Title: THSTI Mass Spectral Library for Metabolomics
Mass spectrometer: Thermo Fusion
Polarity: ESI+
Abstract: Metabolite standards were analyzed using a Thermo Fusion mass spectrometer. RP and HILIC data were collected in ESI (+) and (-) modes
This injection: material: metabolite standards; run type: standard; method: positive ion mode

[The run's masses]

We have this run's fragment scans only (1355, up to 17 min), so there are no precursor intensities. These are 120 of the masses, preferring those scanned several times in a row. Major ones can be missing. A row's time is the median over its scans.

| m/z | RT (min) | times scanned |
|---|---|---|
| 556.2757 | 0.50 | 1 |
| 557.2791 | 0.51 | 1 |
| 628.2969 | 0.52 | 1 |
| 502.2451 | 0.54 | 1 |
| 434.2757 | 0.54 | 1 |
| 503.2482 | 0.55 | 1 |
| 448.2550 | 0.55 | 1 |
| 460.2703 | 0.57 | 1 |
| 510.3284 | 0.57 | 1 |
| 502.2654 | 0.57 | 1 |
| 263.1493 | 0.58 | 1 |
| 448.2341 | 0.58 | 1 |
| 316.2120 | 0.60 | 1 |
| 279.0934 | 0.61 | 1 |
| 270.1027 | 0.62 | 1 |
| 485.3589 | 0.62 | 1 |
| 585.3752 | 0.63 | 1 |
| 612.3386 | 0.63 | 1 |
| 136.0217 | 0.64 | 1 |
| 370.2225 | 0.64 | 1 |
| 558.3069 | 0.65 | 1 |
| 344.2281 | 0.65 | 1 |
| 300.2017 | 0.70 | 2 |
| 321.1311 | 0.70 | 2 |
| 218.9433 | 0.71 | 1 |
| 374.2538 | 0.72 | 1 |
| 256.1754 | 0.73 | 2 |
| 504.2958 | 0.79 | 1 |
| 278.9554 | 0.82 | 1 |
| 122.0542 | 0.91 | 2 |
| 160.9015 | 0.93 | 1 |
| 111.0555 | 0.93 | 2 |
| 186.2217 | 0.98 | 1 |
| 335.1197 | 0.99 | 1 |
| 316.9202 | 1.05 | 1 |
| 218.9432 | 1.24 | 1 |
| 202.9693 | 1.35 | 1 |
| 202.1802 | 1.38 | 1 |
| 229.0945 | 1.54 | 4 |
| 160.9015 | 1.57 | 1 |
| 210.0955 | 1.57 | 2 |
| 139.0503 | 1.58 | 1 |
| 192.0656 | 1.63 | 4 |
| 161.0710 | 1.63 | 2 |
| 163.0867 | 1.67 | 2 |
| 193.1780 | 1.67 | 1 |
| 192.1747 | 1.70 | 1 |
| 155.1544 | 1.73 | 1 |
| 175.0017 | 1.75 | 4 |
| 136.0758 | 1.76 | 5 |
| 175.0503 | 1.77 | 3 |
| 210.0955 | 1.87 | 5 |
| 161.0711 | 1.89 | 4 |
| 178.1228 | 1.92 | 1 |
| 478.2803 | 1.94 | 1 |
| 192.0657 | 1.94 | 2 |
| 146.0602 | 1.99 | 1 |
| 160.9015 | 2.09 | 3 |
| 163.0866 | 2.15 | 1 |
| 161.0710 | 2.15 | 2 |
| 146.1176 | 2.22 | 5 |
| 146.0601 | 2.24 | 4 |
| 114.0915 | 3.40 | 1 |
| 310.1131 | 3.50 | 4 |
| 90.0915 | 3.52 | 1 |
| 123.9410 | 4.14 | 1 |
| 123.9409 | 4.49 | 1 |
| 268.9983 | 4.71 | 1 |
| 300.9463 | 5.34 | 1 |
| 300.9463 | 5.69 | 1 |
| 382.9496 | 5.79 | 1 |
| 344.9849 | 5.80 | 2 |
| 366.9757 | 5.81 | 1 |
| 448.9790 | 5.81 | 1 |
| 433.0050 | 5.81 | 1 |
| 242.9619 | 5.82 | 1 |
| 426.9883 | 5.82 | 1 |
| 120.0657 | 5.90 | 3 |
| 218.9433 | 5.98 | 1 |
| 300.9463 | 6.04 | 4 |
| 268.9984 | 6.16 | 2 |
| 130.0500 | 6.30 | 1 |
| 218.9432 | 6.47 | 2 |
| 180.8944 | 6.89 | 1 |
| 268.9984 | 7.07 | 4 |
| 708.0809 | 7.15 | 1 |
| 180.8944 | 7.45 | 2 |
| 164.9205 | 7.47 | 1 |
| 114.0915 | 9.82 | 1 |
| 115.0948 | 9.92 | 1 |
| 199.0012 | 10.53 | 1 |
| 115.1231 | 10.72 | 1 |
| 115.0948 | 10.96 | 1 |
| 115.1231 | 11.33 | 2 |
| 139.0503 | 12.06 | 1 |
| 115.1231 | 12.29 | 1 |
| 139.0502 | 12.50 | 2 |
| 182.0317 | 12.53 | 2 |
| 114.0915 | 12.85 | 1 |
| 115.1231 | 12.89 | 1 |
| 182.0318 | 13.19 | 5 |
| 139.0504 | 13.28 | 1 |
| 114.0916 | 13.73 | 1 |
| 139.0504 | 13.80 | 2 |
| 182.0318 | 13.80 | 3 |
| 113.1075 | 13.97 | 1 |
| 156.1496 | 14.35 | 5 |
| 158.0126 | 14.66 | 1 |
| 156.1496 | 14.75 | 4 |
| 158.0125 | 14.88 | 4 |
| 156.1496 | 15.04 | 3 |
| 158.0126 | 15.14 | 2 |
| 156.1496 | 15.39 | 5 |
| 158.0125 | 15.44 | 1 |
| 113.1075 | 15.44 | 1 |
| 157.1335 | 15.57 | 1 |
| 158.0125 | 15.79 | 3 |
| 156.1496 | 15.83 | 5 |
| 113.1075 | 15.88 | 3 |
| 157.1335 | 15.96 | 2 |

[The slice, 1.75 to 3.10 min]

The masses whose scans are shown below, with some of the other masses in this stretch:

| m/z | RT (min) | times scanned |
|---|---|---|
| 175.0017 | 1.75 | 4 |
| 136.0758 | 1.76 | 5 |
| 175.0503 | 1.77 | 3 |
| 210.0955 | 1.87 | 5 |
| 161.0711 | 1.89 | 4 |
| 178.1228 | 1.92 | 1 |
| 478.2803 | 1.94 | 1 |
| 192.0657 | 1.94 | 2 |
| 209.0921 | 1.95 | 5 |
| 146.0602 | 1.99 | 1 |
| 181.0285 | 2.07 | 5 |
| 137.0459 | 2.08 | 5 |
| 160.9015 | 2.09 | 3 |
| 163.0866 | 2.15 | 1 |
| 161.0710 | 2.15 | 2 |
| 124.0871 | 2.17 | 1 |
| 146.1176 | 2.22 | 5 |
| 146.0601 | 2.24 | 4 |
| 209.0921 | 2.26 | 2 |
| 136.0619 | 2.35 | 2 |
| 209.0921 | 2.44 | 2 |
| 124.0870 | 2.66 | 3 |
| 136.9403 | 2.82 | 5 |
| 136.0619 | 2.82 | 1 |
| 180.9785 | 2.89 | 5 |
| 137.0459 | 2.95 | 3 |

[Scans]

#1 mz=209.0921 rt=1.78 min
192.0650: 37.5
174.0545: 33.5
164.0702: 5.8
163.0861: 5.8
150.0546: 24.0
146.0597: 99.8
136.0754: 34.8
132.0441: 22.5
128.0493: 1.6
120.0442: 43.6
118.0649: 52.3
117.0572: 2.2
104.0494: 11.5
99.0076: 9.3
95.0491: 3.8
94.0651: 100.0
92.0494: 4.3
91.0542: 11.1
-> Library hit: Kynurenine; C10H12N2O3; [M+H]+; Nc1ccccc1C(=O)CC(N)C(=O)O.
Peak formulas, by exact mass:
- 192.0650 = C10H10NO3+ (NH3 lost)
- 174.0545 = C10H8NO2+ (H2O + NH3 lost)
- 164.0702 = C9H10NO2+ (CH3NO lost)
- 150.0546 = C8H8NO2+ (C2H5NO lost)
- 146.0597 = C9H8NO+ (CH5NO2 lost)
- 136.0754 = C8H10NO+ (*CC(=O)c1ccccc1N)
- 132.0441 = C8H6NO+ (C2H7NO2 lost)
- 128.0493 = C9H6N+
- 120.0442 = C7H6NO+ (*C(=O)c1ccccc1N)
- 118.0649 = C8H8N+ (C2H5NO3 lost)
- 104.0494 = C7H6N+ (C3H7NO3 lost)
- 99.0076 = C4H3O3+ (C6H10N2 lost)
- 94.0651 = C6H8N+ (*c1ccccc1N)
- 92.0494 = C6H6N+ (*c1ccccc1N)
- 91.0542 = C7H7+ (C3H6N2O3 lost)

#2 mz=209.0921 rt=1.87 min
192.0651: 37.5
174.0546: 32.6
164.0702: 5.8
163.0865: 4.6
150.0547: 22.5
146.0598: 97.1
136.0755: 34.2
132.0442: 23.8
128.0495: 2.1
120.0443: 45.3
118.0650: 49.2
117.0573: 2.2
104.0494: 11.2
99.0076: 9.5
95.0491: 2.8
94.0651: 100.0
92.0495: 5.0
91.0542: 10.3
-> Putatively Kynurenine (C10H12N2O3, [M+H]+): c1ccc(N)c(C(=O)CC(N)C(=O)O)c1.
Peak formulas, by exact mass:
- 192.0651 = C10H10NO3+ (NH3 lost)
- 174.0546 = C10H8NO2+ (H2O + NH3 lost)
- 164.0702 = C9H10NO2+ (CH3NO lost)
- 150.0547 = C8H8NO2+ (C2H5NO lost)
- 146.0598 = C9H8NO+ (CH5NO2 lost)
- 136.0755 = C8H10NO+ (*CC(=O)c1ccccc1N)
- 132.0442 = C8H6NO+ (C2H7NO2 lost)
- 128.0495 = C9H6N+
- 120.0443 = C7H6NO+ (*C(=O)c1ccccc1N)
- 118.0650 = C8H8N+ (C2H5NO3 lost)
- 104.0494 = C7H6N+ (C3H7NO3 lost)
- 99.0076 = C4H3O3+ (C6H10N2 lost)
- 94.0651 = C6H8N+ (*c1ccccc1N)
- 92.0495 = C6H6N+ (*c1ccccc1N)
- 91.0542 = C7H7+ (C3H6N2O3 lost)

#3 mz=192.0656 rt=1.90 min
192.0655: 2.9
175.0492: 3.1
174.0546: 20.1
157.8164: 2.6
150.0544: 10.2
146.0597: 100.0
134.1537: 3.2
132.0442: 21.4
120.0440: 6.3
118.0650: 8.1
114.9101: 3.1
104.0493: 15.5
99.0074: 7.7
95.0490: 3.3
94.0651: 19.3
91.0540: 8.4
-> The ion is C10H10NO3+.
Peak formulas, by exact mass:
- 192.0655 = precursor
- 174.0546 = C10H8NO2+ (H2O lost)
- 150.0544 = C8H8NO2+ (C2H2O lost)
- 146.0597 = C9H8NO+ (CH2O2 lost)
- 132.0442 = C8H6NO+ (C2H4O2 lost)
- 120.0440 = C7H6NO+ (C3H4O2 lost)
- 118.0650 = C8H8N+ (C2H2O3 lost)
- 104.0493 = C7H6N+ (C3H4O3 lost)
- 99.0074 = C4H3O3+ (C6H7N lost)
- 94.0651 = C6H8N+ (C4H2O3 lost)
- 91.0540 = C7H7+ (C3H3NO3 lost)

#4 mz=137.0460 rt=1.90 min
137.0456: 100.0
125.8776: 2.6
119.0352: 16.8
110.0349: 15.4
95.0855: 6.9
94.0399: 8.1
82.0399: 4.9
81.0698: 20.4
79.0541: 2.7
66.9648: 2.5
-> [M+H]+ of C5H4N4O; best candidate, uncertain: Hypoxanthine, Oc1ncnc2nc[nH]c12.
Peak formulas, by exact mass:
- 137.0456 = precursor
- 119.0352 = C5H3N4+ (H2O lost)
- 110.0349 = C4H4N3O+ (HCN lost)
- 94.0399 = C4H4N3+ (HNCO lost)
- 82.0399 = C3H4N3+ (C2HNO lost)
Structure candidates for C5H4N4O [M+H]+, most likely first:
- 0.67 Hypoxanthine, Oc1ncnc2nc[nH]c12
- 0.07 Allopurinol, Oc1ncnc2n[nH]cc12
- 0.26 something else

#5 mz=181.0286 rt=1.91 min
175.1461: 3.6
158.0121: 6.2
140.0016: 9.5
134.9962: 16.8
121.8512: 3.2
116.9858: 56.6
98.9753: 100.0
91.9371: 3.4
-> Probably not a sample metabolite as such: calcium adduct ion, CaC6H9N2O2+.

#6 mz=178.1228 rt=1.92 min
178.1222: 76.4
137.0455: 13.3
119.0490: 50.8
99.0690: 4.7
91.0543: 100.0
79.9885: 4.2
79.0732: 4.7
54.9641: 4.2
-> The ion is C11H16NO+.
Peak formulas, by exact mass:
- 178.1222 = precursor
- 119.0490 = C8H7O+ (C3H9N lost)
- 91.0543 = C7H7+ (C4H9NO lost)

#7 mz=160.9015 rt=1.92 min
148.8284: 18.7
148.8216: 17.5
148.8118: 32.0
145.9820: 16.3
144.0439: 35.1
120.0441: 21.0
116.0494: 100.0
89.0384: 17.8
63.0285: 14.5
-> No confident formula. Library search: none.

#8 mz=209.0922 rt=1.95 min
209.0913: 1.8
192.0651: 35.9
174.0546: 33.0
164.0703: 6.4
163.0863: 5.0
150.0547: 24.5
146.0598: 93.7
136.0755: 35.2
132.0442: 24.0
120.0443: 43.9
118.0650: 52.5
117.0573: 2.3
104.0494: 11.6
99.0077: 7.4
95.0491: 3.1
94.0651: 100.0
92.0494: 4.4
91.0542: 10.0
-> C10H12N2O3, seen as [M+H]+. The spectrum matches Kynurenine, Nc1ccccc1C(=O)CC(N)C(=O)O (MSI level 2).
Peak formulas, by exact mass:
- 209.0913 = precursor
- 192.0651 = C10H10NO3+ (NH3 lost)
- 174.0546 = C10H8NO2+ (H2O + NH3 lost)
- 164.0703 = C9H10NO2+ (CH3NO lost)
- 150.0547 = C8H8NO2+ (C2H5NO lost)
- 146.0598 = C9H8NO+ (CH5NO2 lost)
- 136.0755 = C8H10NO+ (*CC(=O)c1ccccc1N)
- 132.0442 = C8H6NO+ (C2H7NO2 lost)
- 120.0443 = C7H6NO+ (*C(=O)c1ccccc1N)
- 118.0650 = C8H8N+ (C2H5NO3 lost)
- 104.0494 = C7H6N+ (C3H7NO3 lost)
- 99.0077 = C4H3O3+ (C6H10N2 lost)
- 94.0651 = C6H8N+ (*c1ccccc1N)
- 92.0494 = C6H6N+ (*c1ccccc1N)
- 91.0542 = C7H7+ (C3H6N2O3 lost)

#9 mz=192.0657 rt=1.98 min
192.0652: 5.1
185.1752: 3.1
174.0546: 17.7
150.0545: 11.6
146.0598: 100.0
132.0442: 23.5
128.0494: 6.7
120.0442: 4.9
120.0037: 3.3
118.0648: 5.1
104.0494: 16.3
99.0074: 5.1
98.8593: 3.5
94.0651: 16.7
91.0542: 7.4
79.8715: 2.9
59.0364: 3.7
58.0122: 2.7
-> The ion is C10H10NO3+.
Peak formulas, by exact mass:
- 192.0652 = precursor
- 174.0546 = C10H8NO2+ (H2O lost)
- 150.0545 = C8H8NO2+ (C2H2O lost)
- 146.0598 = C9H8NO+ (CH2O2 lost)
- 132.0442 = C8H6NO+ (C2H4O2 lost)
- 128.0494 = C9H6N+ (CH2O2 + H2O lost)
- 120.0442 = C7H6NO+ (C3H4O2 lost)
- 118.0648 = C8H8N+ (C2H2O3 lost)
- 104.0494 = C7H6N+ (C3H4O3 lost)
- 99.0074 = C4H3O3+ (C6H7N lost)
- 94.0651 = C6H8N+ (C4H2O3 lost)
- 91.0542 = C7H7+ (C3H3NO3 lost)

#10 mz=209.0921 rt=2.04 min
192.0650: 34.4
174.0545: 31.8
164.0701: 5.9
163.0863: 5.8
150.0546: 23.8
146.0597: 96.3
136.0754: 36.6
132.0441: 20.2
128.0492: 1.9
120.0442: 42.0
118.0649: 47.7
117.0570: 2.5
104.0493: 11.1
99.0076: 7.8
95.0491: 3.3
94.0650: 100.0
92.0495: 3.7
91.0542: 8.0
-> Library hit: Kynurenine; C10H12N2O3; [M+H]+; Nc1ccccc1C(=O)CC(N)C(=O)O.
Peak formulas, by exact mass:
- 192.0650 = C10H10NO3+ (NH3 lost)
- 174.0545 = C10H8NO2+ (H2O + NH3 lost)
- 164.0701 = C9H10NO2+ (CH3NO lost)
- 150.0546 = C8H8NO2+ (C2H5NO lost)
- 146.0597 = C9H8NO+ (CH5NO2 lost)
- 136.0754 = C8H10NO+ (*CC(=O)c1ccccc1N)
- 132.0441 = C8H6NO+ (C2H7NO2 lost)
- 128.0492 = C9H6N+
- 120.0442 = C7H6NO+ (*C(=O)c1ccccc1N)
- 118.0649 = C8H8N+ (C2H5NO3 lost)
- 104.0493 = C7H6N+ (C3H7NO3 lost)
- 99.0076 = C4H3O3+ (C6H10N2 lost)
- 94.0650 = C6H8N+ (*c1ccccc1N)
- 92.0495 = C6H6N+ (*c1ccccc1N)
- 91.0542 = C7H7+ (C3H6N2O3 lost)

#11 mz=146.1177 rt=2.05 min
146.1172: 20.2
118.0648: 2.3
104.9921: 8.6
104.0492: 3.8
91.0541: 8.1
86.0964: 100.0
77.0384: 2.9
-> The ion is C7H16NO2+.
Peak formulas, by exact mass:
- 146.1172 = precursor
- 86.0964 = C5H12N+ (C2H4O2 lost)

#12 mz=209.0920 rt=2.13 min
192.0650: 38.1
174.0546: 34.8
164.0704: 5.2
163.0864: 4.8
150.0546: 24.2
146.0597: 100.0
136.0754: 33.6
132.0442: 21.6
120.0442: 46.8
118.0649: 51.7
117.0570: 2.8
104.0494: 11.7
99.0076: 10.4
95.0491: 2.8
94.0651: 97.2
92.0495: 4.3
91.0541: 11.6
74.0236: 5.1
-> [M+H]+ of Kynurenine (C10H12N2O3); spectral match. Nc1ccccc1C(=O)CC(N)C(=O)O.
Peak formulas, by exact mass:
- 192.0650 = C10H10NO3+ (NH3 lost)
- 174.0546 = C10H8NO2+ (H2O + NH3 lost)
- 164.0704 = C9H10NO2+ (CH3NO lost)
- 150.0546 = C8H8NO2+ (C2H5NO lost)
- 146.0597 = C9H8NO+ (CH5NO2 lost)
- 136.0754 = C8H10NO+ (*CC(=O)c1ccccc1N)
- 132.0442 = C8H6NO+ (C2H7NO2 lost)
- 120.0442 = C7H6NO+ (*C(=O)c1ccccc1N)
- 118.0649 = C8H8N+ (C2H5NO3 lost)
- 104.0494 = C7H6N+ (C3H7NO3 lost)
- 99.0076 = C4H3O3+ (C6H10N2 lost)
- 94.0651 = C6H8N+ (*c1ccccc1N)
- 92.0495 = C6H6N+ (*c1ccccc1N)
- 91.0541 = C7H7+ (C3H6N2O3 lost)
- 74.0236 = C2H4NO2+ (C8H9NO lost)

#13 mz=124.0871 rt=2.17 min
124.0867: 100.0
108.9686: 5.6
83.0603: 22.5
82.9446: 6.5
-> The ion is C6H10N3+.
Peak formulas, by exact mass:
- 124.0867 = precursor
- 83.0603 = C4H7N2+ (C2H3N lost)

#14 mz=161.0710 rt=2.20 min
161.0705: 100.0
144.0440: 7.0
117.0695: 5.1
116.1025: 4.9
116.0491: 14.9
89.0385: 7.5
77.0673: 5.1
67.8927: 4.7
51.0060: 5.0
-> Likely formula C9H8N2O ([M+H]+, ion C9H9N2O+).
Peak formulas, by exact mass:
- 161.0705 = precursor
- 144.0440 = C9H6NO+ (NH3 lost)
- 116.0491 = C8H6N+ (CH3NO lost)
- 89.0385 = C7H5+ (C2H4N2O lost)

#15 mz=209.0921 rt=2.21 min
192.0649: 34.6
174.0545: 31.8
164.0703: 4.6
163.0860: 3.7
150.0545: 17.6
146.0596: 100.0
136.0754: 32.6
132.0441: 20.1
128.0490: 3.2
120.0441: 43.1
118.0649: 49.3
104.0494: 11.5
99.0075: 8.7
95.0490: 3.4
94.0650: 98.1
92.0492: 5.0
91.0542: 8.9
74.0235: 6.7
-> [M+H]+, C10H12N2O3, Nc1ccccc1C(=O)CC(N)C(=O)O, Kynurenine [level 2] A positional isomer or stereoisomer could give the same spectrum.
Peak formulas, by exact mass:
- 192.0649 = C10H10NO3+ (NH3 lost)
- 174.0545 = C10H8NO2+ (H2O + NH3 lost)
- 164.0703 = C9H10NO2+ (CH3NO lost)
- 150.0545 = C8H8NO2+ (C2H5NO lost)
- 146.0596 = C9H8NO+ (CH5NO2 lost)
- 136.0754 = C8H10NO+ (*CC(=O)c1ccccc1N)
- 132.0441 = C8H6NO+ (C2H7NO2 lost)
- 128.0490 = C9H6N+
- 120.0441 = C7H6NO+ (*C(=O)c1ccccc1N)
- 118.0649 = C8H8N+ (C2H5NO3 lost)
- 104.0494 = C7H6N+ (C3H7NO3 lost)
- 99.0075 = C4H3O3+ (C6H10N2 lost)
- 94.0650 = C6H8N+ (*c1ccccc1N)
- 92.0492 = C6H6N+ (*c1ccccc1N)
- 91.0542 = C7H7+ (C3H6N2O3 lost)
- 74.0235 = C2H4NO2+ (C8H9NO lost)

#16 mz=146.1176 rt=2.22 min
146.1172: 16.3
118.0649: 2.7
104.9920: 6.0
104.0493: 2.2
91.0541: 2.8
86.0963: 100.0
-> The ion is C7H16NO2+. Likely class: Carboxylic acids and derivatives.
Peak formulas, by exact mass:
- 146.1172 = precursor
- 86.0963 = C5H12N+ (C2H4O2 lost)

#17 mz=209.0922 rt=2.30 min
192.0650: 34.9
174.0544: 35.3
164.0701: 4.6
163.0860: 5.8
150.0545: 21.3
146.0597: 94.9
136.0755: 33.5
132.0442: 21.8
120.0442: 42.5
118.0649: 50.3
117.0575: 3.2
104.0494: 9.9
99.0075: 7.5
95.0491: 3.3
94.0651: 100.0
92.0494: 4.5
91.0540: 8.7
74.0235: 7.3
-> Putatively Kynurenine (C10H12N2O3, [M+H]+): c1cccc(N)c1C(=O)CC(N)C(=O)O No standard was run, so an isomer is possible.
Peak formulas, by exact mass:
- 192.0650 = C10H10NO3+ (NH3 lost)
- 174.0544 = C10H8NO2+ (H2O + NH3 lost)
- 164.0701 = C9H10NO2+ (CH3NO lost)
- 150.0545 = C8H8NO2+ (C2H5NO lost)
- 146.0597 = C9H8NO+ (CH5NO2 lost)
- 136.0755 = C8H10NO+ (*CC(=O)c1ccccc1N)
- 132.0442 = C8H6NO+ (C2H7NO2 lost)
- 120.0442 = C7H6NO+ (*C(=O)c1ccccc1N)
- 118.0649 = C8H8N+ (C2H5NO3 lost)
- 104.0494 = C7H6N+ (C3H7NO3 lost)
- 99.0075 = C4H3O3+ (C6H10N2 lost)
- 94.0651 = C6H8N+ (*c1ccccc1N)
- 92.0494 = C6H6N+ (*c1ccccc1N)
- 91.0540 = C7H7+ (C3H6N2O3 lost)
- 74.0235 = C2H4NO2+ (C8H9NO lost)

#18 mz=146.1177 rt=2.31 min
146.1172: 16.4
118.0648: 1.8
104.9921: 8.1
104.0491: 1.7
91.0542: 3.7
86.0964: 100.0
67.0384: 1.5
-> The ion is C7H16NO2+. Likely class: Carboxylic acids and derivatives.
Peak formulas, by exact mass:
- 146.1172 = precursor
- 86.0964 = C5H12N+ (C2H4O2 lost)

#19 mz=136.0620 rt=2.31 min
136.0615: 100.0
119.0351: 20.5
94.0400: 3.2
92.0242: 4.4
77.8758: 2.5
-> The ion is C5H6N5+.
Peak formulas, by exact mass:
- 136.0615 = precursor
- 119.0351 = C5H3N4+ (NH3 lost)
- 94.0400 = C4H4N3+ (CH2N2 lost)
- 92.0242 = C4H2N3+ (CH4N2 lost)

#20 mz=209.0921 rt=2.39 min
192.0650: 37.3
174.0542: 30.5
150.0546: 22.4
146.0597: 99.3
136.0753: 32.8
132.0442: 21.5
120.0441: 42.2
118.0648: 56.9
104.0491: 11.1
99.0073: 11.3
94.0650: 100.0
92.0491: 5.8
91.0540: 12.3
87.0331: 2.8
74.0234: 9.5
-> [M+H]+, C10H12N2O3, Nc1ccccc1C(=O)CC(N)C(=O)O, Kynurenine [level 2].
Peak formulas, by exact mass:
- 192.0650 = C10H10NO3+ (NH3 lost)
- 174.0542 = C10H8NO2+ (H2O + NH3 lost)
- 150.0546 = C8H8NO2+ (C2H5NO lost)
- 146.0597 = C9H8NO+ (CH5NO2 lost)
- 136.0753 = C8H10NO+ (*CC(=O)c1ccccc1N)
- 132.0442 = C8H6NO+ (C2H7NO2 lost)
- 120.0441 = C7H6NO+ (*C(=O)c1ccccc1N)
- 118.0648 = C8H8N+ (C2H5NO3 lost)
- 104.0491 = C7H6N+ (C3H7NO3 lost)
- 99.0073 = C4H3O3+ (C6H10N2 lost)
- 94.0650 = C6H8N+ (*c1ccccc1N)
- 92.0491 = C6H6N+ (*c1ccccc1N)
- 91.0540 = C7H7+ (C3H6N2O3 lost)
- 74.0234 = C2H4NO2+ (C8H9NO lost)

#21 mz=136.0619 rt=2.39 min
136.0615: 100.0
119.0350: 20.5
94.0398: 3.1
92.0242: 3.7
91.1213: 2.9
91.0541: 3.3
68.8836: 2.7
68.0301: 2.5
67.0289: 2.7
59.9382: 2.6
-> The ion is C5H6N5+.
Peak formulas, by exact mass:
- 136.0615 = precursor
- 119.0350 = C5H3N4+ (NH3 lost)
- 94.0398 = C4H4N3+ (CH2N2 lost)
- 92.0242 = C4H2N3+ (CH4N2 lost)
- 67.0289 = C3H3N2+ (C2H3N3 lost)

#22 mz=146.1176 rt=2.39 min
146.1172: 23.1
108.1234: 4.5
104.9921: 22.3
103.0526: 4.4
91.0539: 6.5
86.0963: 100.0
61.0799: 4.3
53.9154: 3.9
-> The ion is C7H16NO2+.
Peak formulas, by exact mass:
- 146.1172 = precursor
- 86.0963 = C5H12N+ (C2H4O2 lost)

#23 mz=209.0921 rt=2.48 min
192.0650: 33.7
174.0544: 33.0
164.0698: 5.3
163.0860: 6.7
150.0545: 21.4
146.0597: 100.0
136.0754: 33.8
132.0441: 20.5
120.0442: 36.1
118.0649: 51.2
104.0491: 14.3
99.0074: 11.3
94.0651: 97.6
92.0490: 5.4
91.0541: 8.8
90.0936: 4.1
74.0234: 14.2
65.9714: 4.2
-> Kynurenine, C10H12N2O3, [M+H]+, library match (level 2). SMILES Nc1ccccc1C(=O)CC(N)C(=O)O Stereochemistry is not determined.
Peak formulas, by exact mass:
- 192.0650 = C10H10NO3+ (NH3 lost)
- 174.0544 = C10H8NO2+ (H2O + NH3 lost)
- 164.0698 = C9H10NO2+ (CH3NO lost)
- 150.0545 = C8H8NO2+ (C2H5NO lost)
- 146.0597 = C9H8NO+ (CH5NO2 lost)
- 136.0754 = C8H10NO+ (*CC(=O)c1ccccc1N)
- 132.0441 = C8H6NO+ (C2H7NO2 lost)
- 120.0442 = C7H6NO+ (*C(=O)c1ccccc1N)
- 118.0649 = C8H8N+ (C2H5NO3 lost)
- 104.0491 = C7H6N+ (C3H7NO3 lost)
- 99.0074 = C4H3O3+ (C6H10N2 lost)
- 94.0651 = C6H8N+ (*c1ccccc1N)
- 74.0234 = C2H4NO2+ (C8H9NO lost)

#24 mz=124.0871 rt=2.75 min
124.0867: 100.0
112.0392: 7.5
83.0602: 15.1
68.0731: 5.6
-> The ion is C6H10N3+.
Peak formulas, by exact mass:
- 124.0867 = precursor
- 83.0602 = C4H7N2+ (C2H3N lost)

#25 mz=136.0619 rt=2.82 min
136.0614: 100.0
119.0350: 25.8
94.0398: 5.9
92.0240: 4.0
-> The ion is C5H6N5+.
Peak formulas, by exact mass:
- 136.0614 = precursor
- 119.0350 = C5H3N4+ (NH3 lost)
- 94.0398 = C4H4N3+ (CH2N2 lost)
- 92.0240 = C4H2N3+ (CH4N2 lost)

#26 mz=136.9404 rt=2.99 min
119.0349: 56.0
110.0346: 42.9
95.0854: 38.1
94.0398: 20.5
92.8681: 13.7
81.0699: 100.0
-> No confident formula. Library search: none.

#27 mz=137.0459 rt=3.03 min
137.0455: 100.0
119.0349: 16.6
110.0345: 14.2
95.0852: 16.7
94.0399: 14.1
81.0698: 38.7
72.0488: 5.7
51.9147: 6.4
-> The ion is C5H5N4O+.

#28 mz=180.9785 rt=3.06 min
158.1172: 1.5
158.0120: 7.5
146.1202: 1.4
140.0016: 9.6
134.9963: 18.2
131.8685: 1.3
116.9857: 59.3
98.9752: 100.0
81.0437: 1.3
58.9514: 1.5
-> Reads as inorganic or metal-containing ion.

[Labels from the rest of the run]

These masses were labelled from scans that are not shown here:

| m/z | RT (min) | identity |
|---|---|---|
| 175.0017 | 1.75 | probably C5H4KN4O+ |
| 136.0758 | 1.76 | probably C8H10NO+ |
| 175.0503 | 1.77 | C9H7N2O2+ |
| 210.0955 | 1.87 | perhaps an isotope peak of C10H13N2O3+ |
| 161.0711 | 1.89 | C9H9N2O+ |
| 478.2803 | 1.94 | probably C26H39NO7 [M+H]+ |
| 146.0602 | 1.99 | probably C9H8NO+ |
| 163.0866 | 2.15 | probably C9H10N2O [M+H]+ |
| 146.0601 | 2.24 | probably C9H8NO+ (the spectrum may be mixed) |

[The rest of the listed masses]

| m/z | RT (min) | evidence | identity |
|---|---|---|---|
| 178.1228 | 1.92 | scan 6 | C11H16NO+ |
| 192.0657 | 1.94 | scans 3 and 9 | C10H10NO3+ |
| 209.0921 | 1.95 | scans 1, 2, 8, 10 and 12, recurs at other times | putatively Kynurenine, C10H12N2O3 [M+H]+ (perhaps background, or a peak's tail) |
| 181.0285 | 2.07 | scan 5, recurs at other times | probably a calcium adduct ion (perhaps background, or a peak's tail) |
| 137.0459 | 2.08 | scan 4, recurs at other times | tentatively Hypoxanthine, C5H4N4O [M+H]+ (perhaps background, or a peak's tail) |
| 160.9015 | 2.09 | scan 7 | unassigned |
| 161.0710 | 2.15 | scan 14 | probably C9H8N2O [M+H]+ |
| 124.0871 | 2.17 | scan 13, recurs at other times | C6H10N3+ (perhaps background, or a peak's tail) |
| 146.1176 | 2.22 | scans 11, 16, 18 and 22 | C7H16NO2+ |
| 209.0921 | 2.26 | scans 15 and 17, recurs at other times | putatively Kynurenine, C10H12N2O3 [M+H]+ (perhaps background, or a peak's tail) |
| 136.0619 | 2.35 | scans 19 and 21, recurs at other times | C5H6N5+ (perhaps background, or a peak's tail) |
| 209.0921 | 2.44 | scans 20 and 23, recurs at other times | putatively Kynurenine, C10H12N2O3 [M+H]+ (perhaps background, or a peak's tail) |
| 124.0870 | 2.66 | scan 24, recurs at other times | C6H10N3+ (perhaps background, or a peak's tail) |
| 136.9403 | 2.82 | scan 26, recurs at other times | unassigned (perhaps background, or a peak's tail) |
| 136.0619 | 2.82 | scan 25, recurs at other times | C5H6N5+ (perhaps background, or a peak's tail) |
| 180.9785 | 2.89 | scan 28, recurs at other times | probably an inorganic or metal-containing ion (perhaps background, or a peak's tail) |
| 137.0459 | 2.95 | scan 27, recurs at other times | probably C5H5N4O+ (perhaps background, or a peak's tail) |